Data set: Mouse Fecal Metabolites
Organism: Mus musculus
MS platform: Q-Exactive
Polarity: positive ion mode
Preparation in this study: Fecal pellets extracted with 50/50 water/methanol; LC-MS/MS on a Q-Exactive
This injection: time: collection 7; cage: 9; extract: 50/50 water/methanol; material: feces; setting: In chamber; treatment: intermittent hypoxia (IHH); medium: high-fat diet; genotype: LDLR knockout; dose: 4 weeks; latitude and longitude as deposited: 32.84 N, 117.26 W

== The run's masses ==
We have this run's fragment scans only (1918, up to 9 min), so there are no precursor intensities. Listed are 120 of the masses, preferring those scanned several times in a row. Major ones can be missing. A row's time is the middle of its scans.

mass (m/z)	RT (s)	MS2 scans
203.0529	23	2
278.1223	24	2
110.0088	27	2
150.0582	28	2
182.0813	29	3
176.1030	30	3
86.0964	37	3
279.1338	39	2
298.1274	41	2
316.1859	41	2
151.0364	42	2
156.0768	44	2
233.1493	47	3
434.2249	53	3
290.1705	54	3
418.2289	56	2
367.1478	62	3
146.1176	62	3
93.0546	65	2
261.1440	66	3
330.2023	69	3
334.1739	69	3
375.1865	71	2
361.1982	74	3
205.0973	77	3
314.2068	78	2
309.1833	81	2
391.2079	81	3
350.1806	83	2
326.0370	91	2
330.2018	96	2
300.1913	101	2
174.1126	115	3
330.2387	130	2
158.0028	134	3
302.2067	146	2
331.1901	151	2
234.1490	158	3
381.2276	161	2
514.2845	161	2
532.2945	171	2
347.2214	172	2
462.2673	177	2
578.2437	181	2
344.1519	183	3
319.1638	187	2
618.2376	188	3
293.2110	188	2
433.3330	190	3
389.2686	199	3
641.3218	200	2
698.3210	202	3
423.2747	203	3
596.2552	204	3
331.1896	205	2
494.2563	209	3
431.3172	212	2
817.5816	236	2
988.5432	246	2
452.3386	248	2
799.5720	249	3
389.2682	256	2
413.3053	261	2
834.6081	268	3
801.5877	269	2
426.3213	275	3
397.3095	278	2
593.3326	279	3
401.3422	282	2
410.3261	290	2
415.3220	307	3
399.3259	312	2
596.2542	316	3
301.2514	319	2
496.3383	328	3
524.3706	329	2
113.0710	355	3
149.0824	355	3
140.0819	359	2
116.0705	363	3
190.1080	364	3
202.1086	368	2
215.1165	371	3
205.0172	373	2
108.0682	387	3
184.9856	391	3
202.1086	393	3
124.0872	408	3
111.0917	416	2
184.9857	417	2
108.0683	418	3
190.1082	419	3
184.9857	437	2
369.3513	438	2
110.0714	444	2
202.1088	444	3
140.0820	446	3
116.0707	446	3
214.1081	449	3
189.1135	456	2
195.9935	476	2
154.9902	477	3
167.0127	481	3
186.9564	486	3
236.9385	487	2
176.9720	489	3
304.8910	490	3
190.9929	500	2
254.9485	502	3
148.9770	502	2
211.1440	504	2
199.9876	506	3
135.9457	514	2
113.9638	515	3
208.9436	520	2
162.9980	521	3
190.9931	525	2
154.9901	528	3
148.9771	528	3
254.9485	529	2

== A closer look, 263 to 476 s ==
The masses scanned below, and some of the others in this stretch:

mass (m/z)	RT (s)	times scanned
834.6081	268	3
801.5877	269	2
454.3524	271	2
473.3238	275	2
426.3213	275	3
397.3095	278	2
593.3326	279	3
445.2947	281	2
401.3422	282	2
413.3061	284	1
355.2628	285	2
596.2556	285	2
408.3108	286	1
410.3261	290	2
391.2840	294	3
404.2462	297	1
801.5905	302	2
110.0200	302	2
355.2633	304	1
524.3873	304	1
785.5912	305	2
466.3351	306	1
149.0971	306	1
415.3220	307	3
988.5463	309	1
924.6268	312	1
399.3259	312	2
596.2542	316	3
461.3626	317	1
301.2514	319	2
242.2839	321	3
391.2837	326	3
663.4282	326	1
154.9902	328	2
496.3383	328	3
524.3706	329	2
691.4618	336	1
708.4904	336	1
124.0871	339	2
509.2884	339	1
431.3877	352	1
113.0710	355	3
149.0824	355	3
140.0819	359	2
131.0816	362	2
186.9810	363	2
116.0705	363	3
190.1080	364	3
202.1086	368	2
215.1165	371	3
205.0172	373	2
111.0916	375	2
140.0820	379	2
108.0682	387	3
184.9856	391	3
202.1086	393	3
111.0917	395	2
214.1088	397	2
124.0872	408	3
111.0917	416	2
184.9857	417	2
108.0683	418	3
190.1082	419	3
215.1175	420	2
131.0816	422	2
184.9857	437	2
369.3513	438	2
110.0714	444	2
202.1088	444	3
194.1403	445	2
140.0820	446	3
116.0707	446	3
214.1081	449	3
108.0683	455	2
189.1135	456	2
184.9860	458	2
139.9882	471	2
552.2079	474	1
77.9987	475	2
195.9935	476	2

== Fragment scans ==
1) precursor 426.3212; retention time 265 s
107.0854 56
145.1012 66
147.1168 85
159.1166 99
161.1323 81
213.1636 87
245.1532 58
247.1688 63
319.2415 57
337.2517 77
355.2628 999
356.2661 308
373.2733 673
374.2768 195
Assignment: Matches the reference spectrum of cholic acid. Formula C24H40O5, ion [M+NH4]+, structure CC(CCC(=O)O)C1CCC2C3C(O)CC4CC(O)CCC4(C)C3CC(O)C12C.
Assigned peaks:
107.0854 C8H11+
145.1012 C11H13+
147.1168 C11H15+
159.1166 C12H15+
161.1323 C12H17+
213.1636 C16H21+
337.2517 C24H33O+
355.2628 C24H35O2+
373.2733 C24H37O3+ (2 H2O + NH3 lost)

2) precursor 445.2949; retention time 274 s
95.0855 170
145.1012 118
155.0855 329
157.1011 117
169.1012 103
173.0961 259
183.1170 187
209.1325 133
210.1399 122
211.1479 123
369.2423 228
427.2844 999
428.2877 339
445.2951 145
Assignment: The ion is C27H41O5+. Estimated probability 1.00.
Assigned peaks:
95.0855 C7H11+
145.1012 C11H13+
155.0855 C12H11+
157.1011 C12H13+
169.1012 C13H13+
173.0961 C12H13O+
183.1170 C14H15+
209.1325 C16H17+
211.1479 C16H19+
369.2423 C24H33O3+ (C3H8O2 lost)
427.2844 C27H39O4+ (H2O lost)
445.2951 precursor

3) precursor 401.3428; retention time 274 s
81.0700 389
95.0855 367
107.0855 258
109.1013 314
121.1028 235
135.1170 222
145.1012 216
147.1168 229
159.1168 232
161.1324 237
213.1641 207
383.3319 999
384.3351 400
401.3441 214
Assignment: The ion is C27H45O2+. Estimated probability 0.95.
Assigned peaks:
81.0700 C6H9+
95.0855 C7H11+
107.0855 C8H11+
109.1013 C8H13+
135.1170 C10H15+
145.1012 C11H13+
147.1168 C11H15+
159.1168 C12H15+
161.1324 C12H17+
213.1641 C16H21+ (C11H24O2 lost)
383.3319 C27H43O+ (H2O lost)
401.3441 precursor

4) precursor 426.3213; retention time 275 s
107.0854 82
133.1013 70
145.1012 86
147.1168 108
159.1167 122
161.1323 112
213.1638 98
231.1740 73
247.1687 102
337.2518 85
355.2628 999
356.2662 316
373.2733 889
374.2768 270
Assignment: cholic acid, C24H40O5, [M+NH4]+, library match (level 2). SMILES CC(CCC(=O)O)C1CCC2C3C(O)CC4CC(O)CCC4(C)C3CC(O)C12C Regioisomers cannot be ruled out by MS2.
Assigned peaks:
107.0854 C8H11+
133.1013 C10H13+
145.1012 C11H13+
147.1168 C11H15+
159.1167 C12H15+
161.1323 C12H17+
213.1638 C16H21+
337.2518 C24H33O+
355.2628 C24H35O2+
373.2733 C24H37O3+ (2 H2O + NH3 lost)

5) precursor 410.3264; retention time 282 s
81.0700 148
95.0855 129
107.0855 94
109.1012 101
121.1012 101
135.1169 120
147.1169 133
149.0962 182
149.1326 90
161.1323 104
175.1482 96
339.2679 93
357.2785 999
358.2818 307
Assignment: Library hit: ChenoDeoxyCholic acid; C24H40O4; [M+NH4]+; CC(CCC(=O)O)C1CCC2C3C(O)CC4CC(O)CCC4(C)C3CCC12C. Alternative with the same formula: Deoxycholic acid (CC(CCC(=O)O)C1CCC2C3CCC4CC(O)CCC4(C)C3CC(O)C12C).
Assigned peaks:
81.0700 C6H9+
95.0855 C7H11+
107.0855 C8H11+
109.1012 C8H13+
121.1012 C9H13+
135.1169 C10H15+
147.1169 C11H15+
149.1326 C11H17+
161.1323 C12H17+
175.1482 C13H19+
339.2679 C24H35O+
357.2785 C24H37O2+ (2 H2O + NH3 lost)

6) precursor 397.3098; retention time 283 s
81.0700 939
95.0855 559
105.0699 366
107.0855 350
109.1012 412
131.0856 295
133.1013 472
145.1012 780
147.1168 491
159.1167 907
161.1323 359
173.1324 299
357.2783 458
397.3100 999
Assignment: The ion is C27H41O2+. Estimated probability 1.00.
Chance of each structure:
3beta,7alpha-Dihydroxy-5-cholestenoate, CC(CCCC(C)C1CCC2C3C(O)C=C4CC(O)CCC4(C)C3CCC12C)C(=O)O as [M+H-2H2O]+ 22%
CC(CCCC(C)C1CCC2C3C=CC4=CC(O)CCC4(C)C3CCC12C)C(=O)O as [M+H-H2O]+ 4%
3beta,4beta-dihydroxycholest-5-en-26-oate, CC(CCCC(C)C1CCC2C3CC=C4C(O)C(O)CCC4(C)C3CCC12C)C(=O)O as [M+H-2H2O]+ 4%
none of these 70%
Assigned peaks:
81.0700 C6H9+
95.0855 C7H11+
105.0699 C8H9+
107.0855 C8H11+
109.1012 C8H13+
131.0856 C10H11+
133.1013 C10H13+
145.1012 C11H13+
147.1168 C11H15+
159.1167 C12H15+
161.1323 C12H17+
173.1324 C13H17+
357.2783 C24H37O2+ (C3H4 lost)
397.3100 precursor

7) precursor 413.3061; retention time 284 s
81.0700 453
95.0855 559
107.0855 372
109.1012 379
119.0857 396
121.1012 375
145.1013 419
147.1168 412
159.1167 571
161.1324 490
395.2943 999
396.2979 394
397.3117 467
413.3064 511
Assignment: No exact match. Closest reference: Latimerol, CC(CCCC(CO)CO)C1CCC2C3C(O)CC4CC(O)CCC4(C)C3CC(O)C12C ([M+H-2H2O]+ 417.3363), shifted by -4.0313 (-H4). Ion formula C27H41O3+. The formula is firmer than the structure.
Assigned peaks:
95.0855 C7H11+
107.0855 C8H11+
109.1012 C8H13+
119.0857 C9H11+
121.1012 C9H13+
145.1013 C11H13+
147.1168 C11H15+
159.1167 C12H15+
161.1324 C12H17+
395.2943 C27H39O2+ (H2O lost)
413.3064 precursor

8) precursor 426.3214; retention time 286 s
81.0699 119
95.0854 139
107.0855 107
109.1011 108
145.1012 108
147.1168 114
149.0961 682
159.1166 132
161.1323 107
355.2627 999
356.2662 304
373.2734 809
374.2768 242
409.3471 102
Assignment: Tentative: cholic acid (C24H40O5, [M+NH4]+), CC(CCC(=O)O)C1CCC2C3C(O)CC4CC(O)CCC4(C)C3CC(O)C12C, or a close isomer.
Assigned peaks:
81.0699 C6H9+
95.0854 C7H11+
107.0855 C8H11+
145.1012 C11H13+
147.1168 C11H15+
159.1166 C12H15+
161.1323 C12H17+
355.2627 C24H35O2+
373.2734 C24H37O3+ (2 H2O + NH3 lost)

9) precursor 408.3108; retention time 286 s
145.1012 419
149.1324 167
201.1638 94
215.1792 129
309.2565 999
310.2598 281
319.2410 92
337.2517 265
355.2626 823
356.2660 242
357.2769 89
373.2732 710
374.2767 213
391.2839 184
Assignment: C24H38O4, [M+NH4]+: 12-Ketolithocholic acid or an isomer (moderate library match). CC(CCC(=O)O)C1CCC2C3CCC4CC(O)CCC4(C)C3CC(=O)C12C.
Assigned peaks:
145.1012 C11H13+
149.1324 C11H17+
201.1638 C15H21+
215.1792 C16H23+ (C8H19NO4 lost)
309.2565 C23H33+
337.2517 C24H33O+
355.2626 C24H35O2+ (2 H2O + NH3 lost)
373.2732 C24H37O3+ (H2O + NH3 lost)
391.2839 C24H39O4+ (NH3 lost)

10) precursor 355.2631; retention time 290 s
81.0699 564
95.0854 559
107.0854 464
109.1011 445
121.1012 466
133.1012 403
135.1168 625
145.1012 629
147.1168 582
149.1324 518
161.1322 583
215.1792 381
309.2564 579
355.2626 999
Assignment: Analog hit: ChenoDeoxyCholic acid | CC(CCC(=O)O)C1CCC2C3C(O)CC4CC(O)CCC4(C)C3CCC12C | [M+H-2H2O]+ | delta -2.0157 | -H2. That gives C24H35O2+. The formula is firmer than the structure.
Assigned peaks:
81.0699 C6H9+
95.0854 C7H11+
107.0854 C8H11+
109.1011 C8H13+
121.1012 C9H13+
133.1012 C10H13+
135.1168 C10H15+
145.1012 C11H13+
147.1168 C11H15+
149.1324 C11H17+
161.1322 C12H17+ (C12H18O2 lost)
215.1792 C16H23+ (C8H12O2 lost)
355.2626 precursor

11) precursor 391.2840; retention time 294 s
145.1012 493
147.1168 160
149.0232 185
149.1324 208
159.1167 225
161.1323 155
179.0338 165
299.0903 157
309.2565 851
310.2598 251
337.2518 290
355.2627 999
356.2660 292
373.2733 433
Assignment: [M+H]+ of 12-Ketolithocholic acid (C24H38O4); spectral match. CC(CCC(=O)O)C1CCC2C3CCC4CC(O)CCC4(C)C3CC(=O)C12C.
Assigned peaks:
145.1012 C11H13+
147.1168 C11H15+
149.1324 C11H17+
159.1167 C12H15+
161.1323 C12H17+
309.2565 C23H33+
337.2518 C24H33O+ (3 H2O lost)
355.2627 C24H35O2+ (2 H2O lost)
373.2733 C24H37O3+ (H2O lost)

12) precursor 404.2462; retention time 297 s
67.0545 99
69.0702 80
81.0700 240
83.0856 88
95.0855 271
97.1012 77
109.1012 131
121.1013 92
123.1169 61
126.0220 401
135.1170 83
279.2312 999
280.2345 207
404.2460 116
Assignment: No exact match. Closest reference: FA 18:3 amide of taurine ([M+H]+ 386.2360), shifted by +18.0106 (+H2O). That gives C20H38NO5S+. Treat the relationship as a lead only.
Assigned peaks:
67.0545 C5H7+
81.0700 C6H9+
95.0855 C7H11+
109.1012 C8H13+
121.1013 C9H13+
123.1169 C9H15+
126.0220 C2H8NO3S+
135.1170 C10H15+
279.2312 C18H31O2+ (C2H7NO3S lost)
404.2460 precursor

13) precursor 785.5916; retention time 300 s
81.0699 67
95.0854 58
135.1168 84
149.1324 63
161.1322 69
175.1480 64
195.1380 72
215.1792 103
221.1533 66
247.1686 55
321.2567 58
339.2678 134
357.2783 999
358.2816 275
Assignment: The ion is C48H81O8+. Estimated probability 1.00.
Chance of each structure for C24H40O4 [2M+H]+:
ChenoDeoxyCholic acid, CC(CCC(=O)O)C1CCC2C3C(O)CC4CC(O)CCC4(C)C3CCC12C 22%
Deoxycholic acid, CC(CCC(=O)O)C1CCC2C3CCC4CC(O)CCC4(C)C3CC(O)C12C 15%
Hyodeoxycholic acid, CC(CCC(=O)O)C1CCC2C3CC(O)C4CC(O)CCC4(C)C3CCC12C 12%
1beta,3alpha-Dihydroxy-5beta-cholan-24-oic Acid, CC(CCC(=O)O)C1CCC2C3CCC4CC(O)CC(O)C4(C)C3CCC12C 9%
CC(CCC(=O)O)C1CCC2C3CCC4CC(O)CCC4(C)C3C(O)CC12C 8%
none of these 34%
Assigned peaks:
81.0699 C6H9+
95.0854 C7H11+
135.1168 C10H15+
149.1324 C11H17+
161.1322 C12H17+
175.1480 C13H19+
195.1380 C12H19O2+
215.1792 C16H23+
221.1533 C14H21O2+
247.1686 C16H23O2+
321.2567 C24H33+
339.2678 C24H35O+
357.2783 C24H37O2+

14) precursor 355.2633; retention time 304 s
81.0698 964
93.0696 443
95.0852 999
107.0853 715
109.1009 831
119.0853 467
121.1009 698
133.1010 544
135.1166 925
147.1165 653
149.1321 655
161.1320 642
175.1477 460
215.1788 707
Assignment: The ion is C24H35O2+. Estimated probability 1.00.
Assigned peaks:
81.0698 C6H9+
93.0696 C7H9+
95.0852 C7H11+
107.0853 C8H11+
109.1009 C8H13+
119.0853 C9H11+
121.1009 C9H13+
133.1010 C10H13+
135.1166 C10H15+
147.1165 C11H15+
149.1321 C11H17+
161.1320 C12H17+ (C12H18O2 lost)
175.1477 C13H19+ (C11H16O2 lost)
215.1788 C16H23+ (C8H12O2 lost)

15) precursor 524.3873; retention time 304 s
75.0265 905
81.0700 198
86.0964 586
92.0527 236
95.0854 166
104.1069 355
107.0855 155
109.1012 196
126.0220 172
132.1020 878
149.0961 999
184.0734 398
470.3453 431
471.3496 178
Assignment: Small ions: 109.1012 C8H13+, 107.0855 C8H11+, 104.1069 C5H14NO+, 95.0854 C7H11+, 86.0964 C5H12N+, 81.0700 C6H9+. Commonly read as 104.1069 (choline), though other structures fit. No formula scored well. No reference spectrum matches.

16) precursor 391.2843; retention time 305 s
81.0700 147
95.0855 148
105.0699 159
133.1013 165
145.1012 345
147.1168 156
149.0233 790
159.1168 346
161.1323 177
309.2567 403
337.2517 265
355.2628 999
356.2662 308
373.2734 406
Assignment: The ion is C24H39O4+. Estimated probability 1.00.
Assigned peaks:
81.0700 C6H9+
95.0855 C7H11+
105.0699 C8H9+
133.1013 C10H13+
145.1012 C11H13+
147.1168 C11H15+
149.0233 C8H5O3+
159.1168 C12H15+
161.1323 C12H17+
309.2567 C23H33+
337.2517 C24H33O+ (3 H2O lost)
355.2628 C24H35O2+ (2 H2O lost)
373.2734 C24H37O3+ (H2O lost)

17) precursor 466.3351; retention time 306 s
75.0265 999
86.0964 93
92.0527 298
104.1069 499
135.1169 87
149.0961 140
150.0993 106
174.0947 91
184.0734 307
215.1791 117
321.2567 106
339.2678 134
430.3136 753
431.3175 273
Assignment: Ion C27H48NO3S+; neutral C27H47NO3S, RDBE 5; structure open.
Assigned peaks:
75.0265 C3H7S+
86.0964 C5H12N+
92.0527 C3H10NS+
104.1069 C5H14NO+
135.1169 C10H15+
149.0961 C10H13O+
174.0947 C8H16NOS+
215.1791 C16H23+
321.2567 C24H33+
339.2678 C24H35O+
430.3136 C27H44NOS+ (2 H2O lost)

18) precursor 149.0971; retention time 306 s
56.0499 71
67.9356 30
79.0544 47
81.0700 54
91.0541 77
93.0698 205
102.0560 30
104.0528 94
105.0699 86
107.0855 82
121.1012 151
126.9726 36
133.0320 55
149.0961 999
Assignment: The ion is C10H13O+. Estimated probability 1.00.
Chance of each structure for C10H12O [M+H]+:
Mesitaldehyde, Cc1cc(C)c(C=O)c(C)c1 9%
Cuminaldehyde, CC(C)c1ccc(C=O)cc1 3%
2,4,5-trimethylbenzaldehyde, Cc1cc(C)c(C=O)cc1C 3%
none of these 85%
Assigned peaks:
79.0544 C6H7+ (C4H6O lost)
81.0700 C6H9+ (C4H4O lost)
91.0541 C7H7+ (C3H6O lost)
93.0698 C7H9+ (C3H4O lost)
105.0699 C8H9+ (C2H4O lost)
107.0855 C8H11+ (C2H2O lost)
121.1012 C9H13+ (CO lost)
149.0961 precursor

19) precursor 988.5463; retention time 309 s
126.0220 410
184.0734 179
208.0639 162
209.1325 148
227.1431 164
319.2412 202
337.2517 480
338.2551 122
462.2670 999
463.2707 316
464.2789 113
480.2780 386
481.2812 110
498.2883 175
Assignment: No formula scored well. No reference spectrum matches.

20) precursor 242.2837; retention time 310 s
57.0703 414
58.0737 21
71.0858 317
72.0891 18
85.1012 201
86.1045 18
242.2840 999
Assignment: The ion is C16H36N+. Estimated probability 1.00.
Assigned peaks:
57.0703 C4H9+ (C12H27N lost)
71.0858 C5H11+ (C11H25N lost)
85.1012 C6H13+ (C10H23N lost)
242.2840 precursor

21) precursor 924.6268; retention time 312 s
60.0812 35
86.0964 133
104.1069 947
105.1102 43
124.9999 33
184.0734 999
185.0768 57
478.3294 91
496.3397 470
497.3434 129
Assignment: Small ions: 104.1069 C5H14NO+, 86.0964 C5H12N+. Commonly read as 104.1069 (choline), though other structures fit. No formula scored well. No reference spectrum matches.

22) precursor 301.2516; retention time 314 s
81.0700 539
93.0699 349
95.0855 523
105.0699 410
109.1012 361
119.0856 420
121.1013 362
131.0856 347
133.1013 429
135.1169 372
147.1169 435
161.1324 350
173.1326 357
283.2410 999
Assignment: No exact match. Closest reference: 6-pentadeca-1,3,6,9-tetraenyloxan-2-one, CCCCCC=CCC=CCC=CC=CC1CCCC(=O)O1 ([M+H]+ 303.2319), shifted by -1.9793 (+CH2 -O). So [M+H]+ of C21H32O. The link is tentative.
Assigned peaks:
81.0700 C6H9+
93.0699 C7H9+
95.0855 C7H11+
105.0699 C8H9+ (C13H24O lost)
109.1012 C8H13+ (C13H20O lost)
119.0856 C9H11+ (C12H22O lost)
121.1013 C9H13+ (C12H20O lost)
131.0856 C10H11+ (C11H22O lost)
133.1013 C10H13+ (C11H20O lost)
135.1169 C10H15+ (C11H18O lost)
147.1169 C11H15+ (C10H18O lost)
161.1324 C12H17+ (C9H16O lost)
173.1326 C13H17+ (C8H16O lost)
283.2410 C21H31+ (H2O lost)

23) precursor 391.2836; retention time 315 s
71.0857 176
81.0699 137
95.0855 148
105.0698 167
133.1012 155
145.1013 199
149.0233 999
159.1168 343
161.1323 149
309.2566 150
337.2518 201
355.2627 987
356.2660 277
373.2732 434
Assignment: The ion is C24H39O4+. Estimated probability 1.00.
Assigned peaks:
71.0857 C5H11+
81.0699 C6H9+
95.0855 C7H11+
105.0698 C8H9+
133.1012 C10H13+
145.1013 C11H13+
149.0233 C8H5O3+
159.1168 C12H15+
161.1323 C12H17+
309.2566 C23H33+
337.2518 C24H33O+ (3 H2O lost)
355.2627 C24H35O2+ (2 H2O lost)
373.2732 C24H37O3+ (H2O lost)

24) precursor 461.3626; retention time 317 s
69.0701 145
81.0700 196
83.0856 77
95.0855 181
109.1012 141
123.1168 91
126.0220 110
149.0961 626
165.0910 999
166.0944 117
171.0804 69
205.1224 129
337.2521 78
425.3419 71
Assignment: The ion is C29H49O4+. Estimated probability 0.90.
Assigned peaks:
69.0701 C5H9+
81.0700 C6H9+
83.0856 C6H11+
95.0855 C7H11+
109.1012 C8H13+
123.1168 C9H15+
149.0961 C10H13O+
165.0910 C10H13O2+
171.0804 C12H11O+
205.1224 C13H17O2+
425.3419 C29H45O2+ (2 H2O lost)

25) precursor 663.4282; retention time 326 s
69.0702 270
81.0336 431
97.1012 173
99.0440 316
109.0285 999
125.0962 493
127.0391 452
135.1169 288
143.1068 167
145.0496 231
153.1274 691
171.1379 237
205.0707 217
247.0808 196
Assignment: Small ions: 135.1169 C10H15+, 97.1012 C7H13+, 69.0702 C5H9+. Tentative formulas, best first: C34H63O12+ 0.12. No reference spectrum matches.

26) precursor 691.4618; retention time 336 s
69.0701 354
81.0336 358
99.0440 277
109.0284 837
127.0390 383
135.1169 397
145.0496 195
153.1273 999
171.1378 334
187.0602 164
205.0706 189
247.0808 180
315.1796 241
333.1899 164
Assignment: C36H67O12+; most likely C36H66O12 as [M+H]+. No structure assigned. Estimated probability 0.93.
Assigned peaks:
69.0701 C5H9+
81.0336 C5H5O+
99.0440 C5H7O2+
109.0284 C6H5O2+
127.0390 C6H7O3+
135.1169 C10H15+
145.0496 C6H9O4+
153.1273 C10H17O+
171.1378 C10H19O2+
187.0602 C8H11O5+
205.0706 C8H13O6+
247.0808 C10H15O7+
315.1796 C16H27O6+
333.1899 C16H29O7+

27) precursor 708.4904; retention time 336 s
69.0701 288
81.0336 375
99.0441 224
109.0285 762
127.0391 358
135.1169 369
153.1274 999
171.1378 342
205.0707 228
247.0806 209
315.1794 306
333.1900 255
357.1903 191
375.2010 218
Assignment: Appears at about the same time as scan 26, and together they fit one molecule, C36H66O12, as [M+H]+ there and [M+NH4]+ here. The ion is then C36H70NO12+.
Assigned peaks:
69.0701 C5H9+
81.0336 C5H5O+
99.0441 C5H7O2+
109.0285 C6H5O2+
127.0391 C6H7O3+
135.1169 C10H15+
153.1274 C10H17O+
171.1378 C10H19O2+
205.0707 C8H13O6+
247.0806 C10H15O7+
315.1794 C16H27O6+
333.1900 C16H29O7+
357.1903 C18H29O7+
375.2010 C18H31O8+

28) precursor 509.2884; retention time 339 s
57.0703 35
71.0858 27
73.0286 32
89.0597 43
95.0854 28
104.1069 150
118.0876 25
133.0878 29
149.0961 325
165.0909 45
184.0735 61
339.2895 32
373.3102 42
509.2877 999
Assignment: The ion is C29H42NaO6+. This ion alone may not settle the call. Estimated probability 0.95.
Assigned peaks:
57.0703 C4H9+
71.0858 C5H11+
73.0286 C3H5O2+
95.0854 C7H11+
149.0961 C10H13O+
165.0909 C10H13O2+
509.2877 precursor

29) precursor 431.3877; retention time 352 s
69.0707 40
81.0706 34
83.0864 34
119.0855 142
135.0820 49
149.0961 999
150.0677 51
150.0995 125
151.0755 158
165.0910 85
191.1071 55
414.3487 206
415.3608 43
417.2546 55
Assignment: C29H51O2+; most likely C29H50O2 as [M+H]+. No structure assigned. Estimated probability 0.76. Class: Prenol lipids.
Assigned peaks:
119.0855 C9H11+
149.0961 C10H13O+
151.0755 C9H11O2+
165.0910 C10H13O2+
191.1071 C12H15O2+

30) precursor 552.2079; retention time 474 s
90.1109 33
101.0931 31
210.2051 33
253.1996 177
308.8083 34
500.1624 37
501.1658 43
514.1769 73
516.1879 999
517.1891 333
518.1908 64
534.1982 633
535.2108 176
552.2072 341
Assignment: Precursor loses H2O to 534.1982, 2 H2O to 516.1879. No formula scored well. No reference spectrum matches.

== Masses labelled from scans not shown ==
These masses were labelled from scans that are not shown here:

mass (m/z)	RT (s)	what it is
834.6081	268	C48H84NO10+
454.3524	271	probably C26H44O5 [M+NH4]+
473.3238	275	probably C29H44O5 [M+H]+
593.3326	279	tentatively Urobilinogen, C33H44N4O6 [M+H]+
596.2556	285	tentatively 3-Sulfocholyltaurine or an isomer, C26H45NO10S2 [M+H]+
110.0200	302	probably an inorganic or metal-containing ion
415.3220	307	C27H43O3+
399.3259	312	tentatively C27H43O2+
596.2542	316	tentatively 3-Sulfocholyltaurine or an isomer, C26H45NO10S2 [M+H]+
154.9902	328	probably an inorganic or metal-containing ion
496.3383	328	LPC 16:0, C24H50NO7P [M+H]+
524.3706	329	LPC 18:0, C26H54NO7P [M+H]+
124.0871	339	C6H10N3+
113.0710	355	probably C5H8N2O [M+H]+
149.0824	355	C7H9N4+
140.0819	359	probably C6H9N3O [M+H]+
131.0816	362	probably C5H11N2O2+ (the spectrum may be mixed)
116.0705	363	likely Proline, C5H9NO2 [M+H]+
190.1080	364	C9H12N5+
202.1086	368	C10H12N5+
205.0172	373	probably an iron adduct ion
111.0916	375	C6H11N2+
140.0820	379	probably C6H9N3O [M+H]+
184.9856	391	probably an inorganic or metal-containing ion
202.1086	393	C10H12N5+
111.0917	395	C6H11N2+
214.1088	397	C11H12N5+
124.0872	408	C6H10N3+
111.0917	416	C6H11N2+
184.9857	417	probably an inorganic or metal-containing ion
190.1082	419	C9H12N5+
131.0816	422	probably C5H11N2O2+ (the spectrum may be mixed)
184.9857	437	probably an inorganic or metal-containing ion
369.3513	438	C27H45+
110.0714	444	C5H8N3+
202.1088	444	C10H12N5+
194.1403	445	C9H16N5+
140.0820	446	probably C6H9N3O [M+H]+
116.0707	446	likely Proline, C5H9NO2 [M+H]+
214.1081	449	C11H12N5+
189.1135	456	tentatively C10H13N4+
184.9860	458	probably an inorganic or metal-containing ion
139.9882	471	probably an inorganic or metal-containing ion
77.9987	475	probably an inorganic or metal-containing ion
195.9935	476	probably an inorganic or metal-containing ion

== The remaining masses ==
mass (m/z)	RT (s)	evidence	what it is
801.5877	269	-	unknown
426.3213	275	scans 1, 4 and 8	putatively cholic acid, C24H40O5 [M+NH4]+
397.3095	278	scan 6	C27H41O2+
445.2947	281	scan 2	C27H41O5+
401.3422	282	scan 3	C27H45O2+
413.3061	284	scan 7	C27H41O3+
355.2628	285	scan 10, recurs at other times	C24H35O2+ (perhaps background, or a peak's tail)
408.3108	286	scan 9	tentatively 12-Ketolithocholic acid or an isomer, C24H38O4 [M+NH4]+
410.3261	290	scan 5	putatively ChenoDeoxyCholic acid or an isomer, C24H40O4 [M+NH4]+
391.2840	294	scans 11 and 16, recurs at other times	putatively 12-Ketolithocholic acid, C24H38O4 [M+H]+ (perhaps background, or a peak's tail)
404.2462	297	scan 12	C20H38NO5S+
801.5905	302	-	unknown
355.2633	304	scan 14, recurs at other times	C24H35O2+ (perhaps background, or a peak's tail)
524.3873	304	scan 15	unknown
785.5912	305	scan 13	C48H81O8+
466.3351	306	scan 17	C27H48NO3S+
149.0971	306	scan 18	C10H13O+
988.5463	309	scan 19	unknown
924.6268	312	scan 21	unknown
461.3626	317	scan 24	C29H49O4+
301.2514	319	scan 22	probably C21H32O [M+H]+
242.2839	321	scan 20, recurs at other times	C16H36N+ (perhaps background, or a peak's tail)
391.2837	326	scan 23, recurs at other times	C24H39O4+ (perhaps background, or a peak's tail)
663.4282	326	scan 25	unknown
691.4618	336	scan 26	probably C36H66O12 [M+H]+
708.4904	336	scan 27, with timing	probably [M+NH4]+ of the molecule that gives 691.4618 (C36H66O12)
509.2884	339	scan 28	probably C29H42NaO6+
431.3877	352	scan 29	probably C29H50O2 [M+H]+
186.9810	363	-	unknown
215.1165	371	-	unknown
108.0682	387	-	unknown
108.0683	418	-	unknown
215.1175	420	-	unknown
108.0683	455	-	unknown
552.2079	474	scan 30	unknown

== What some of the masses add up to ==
- At 336 s, 2 masses probably come from one molecule, C36H66O12: 691.4618 [M+H]+ and 708.4904 [M+NH4]+.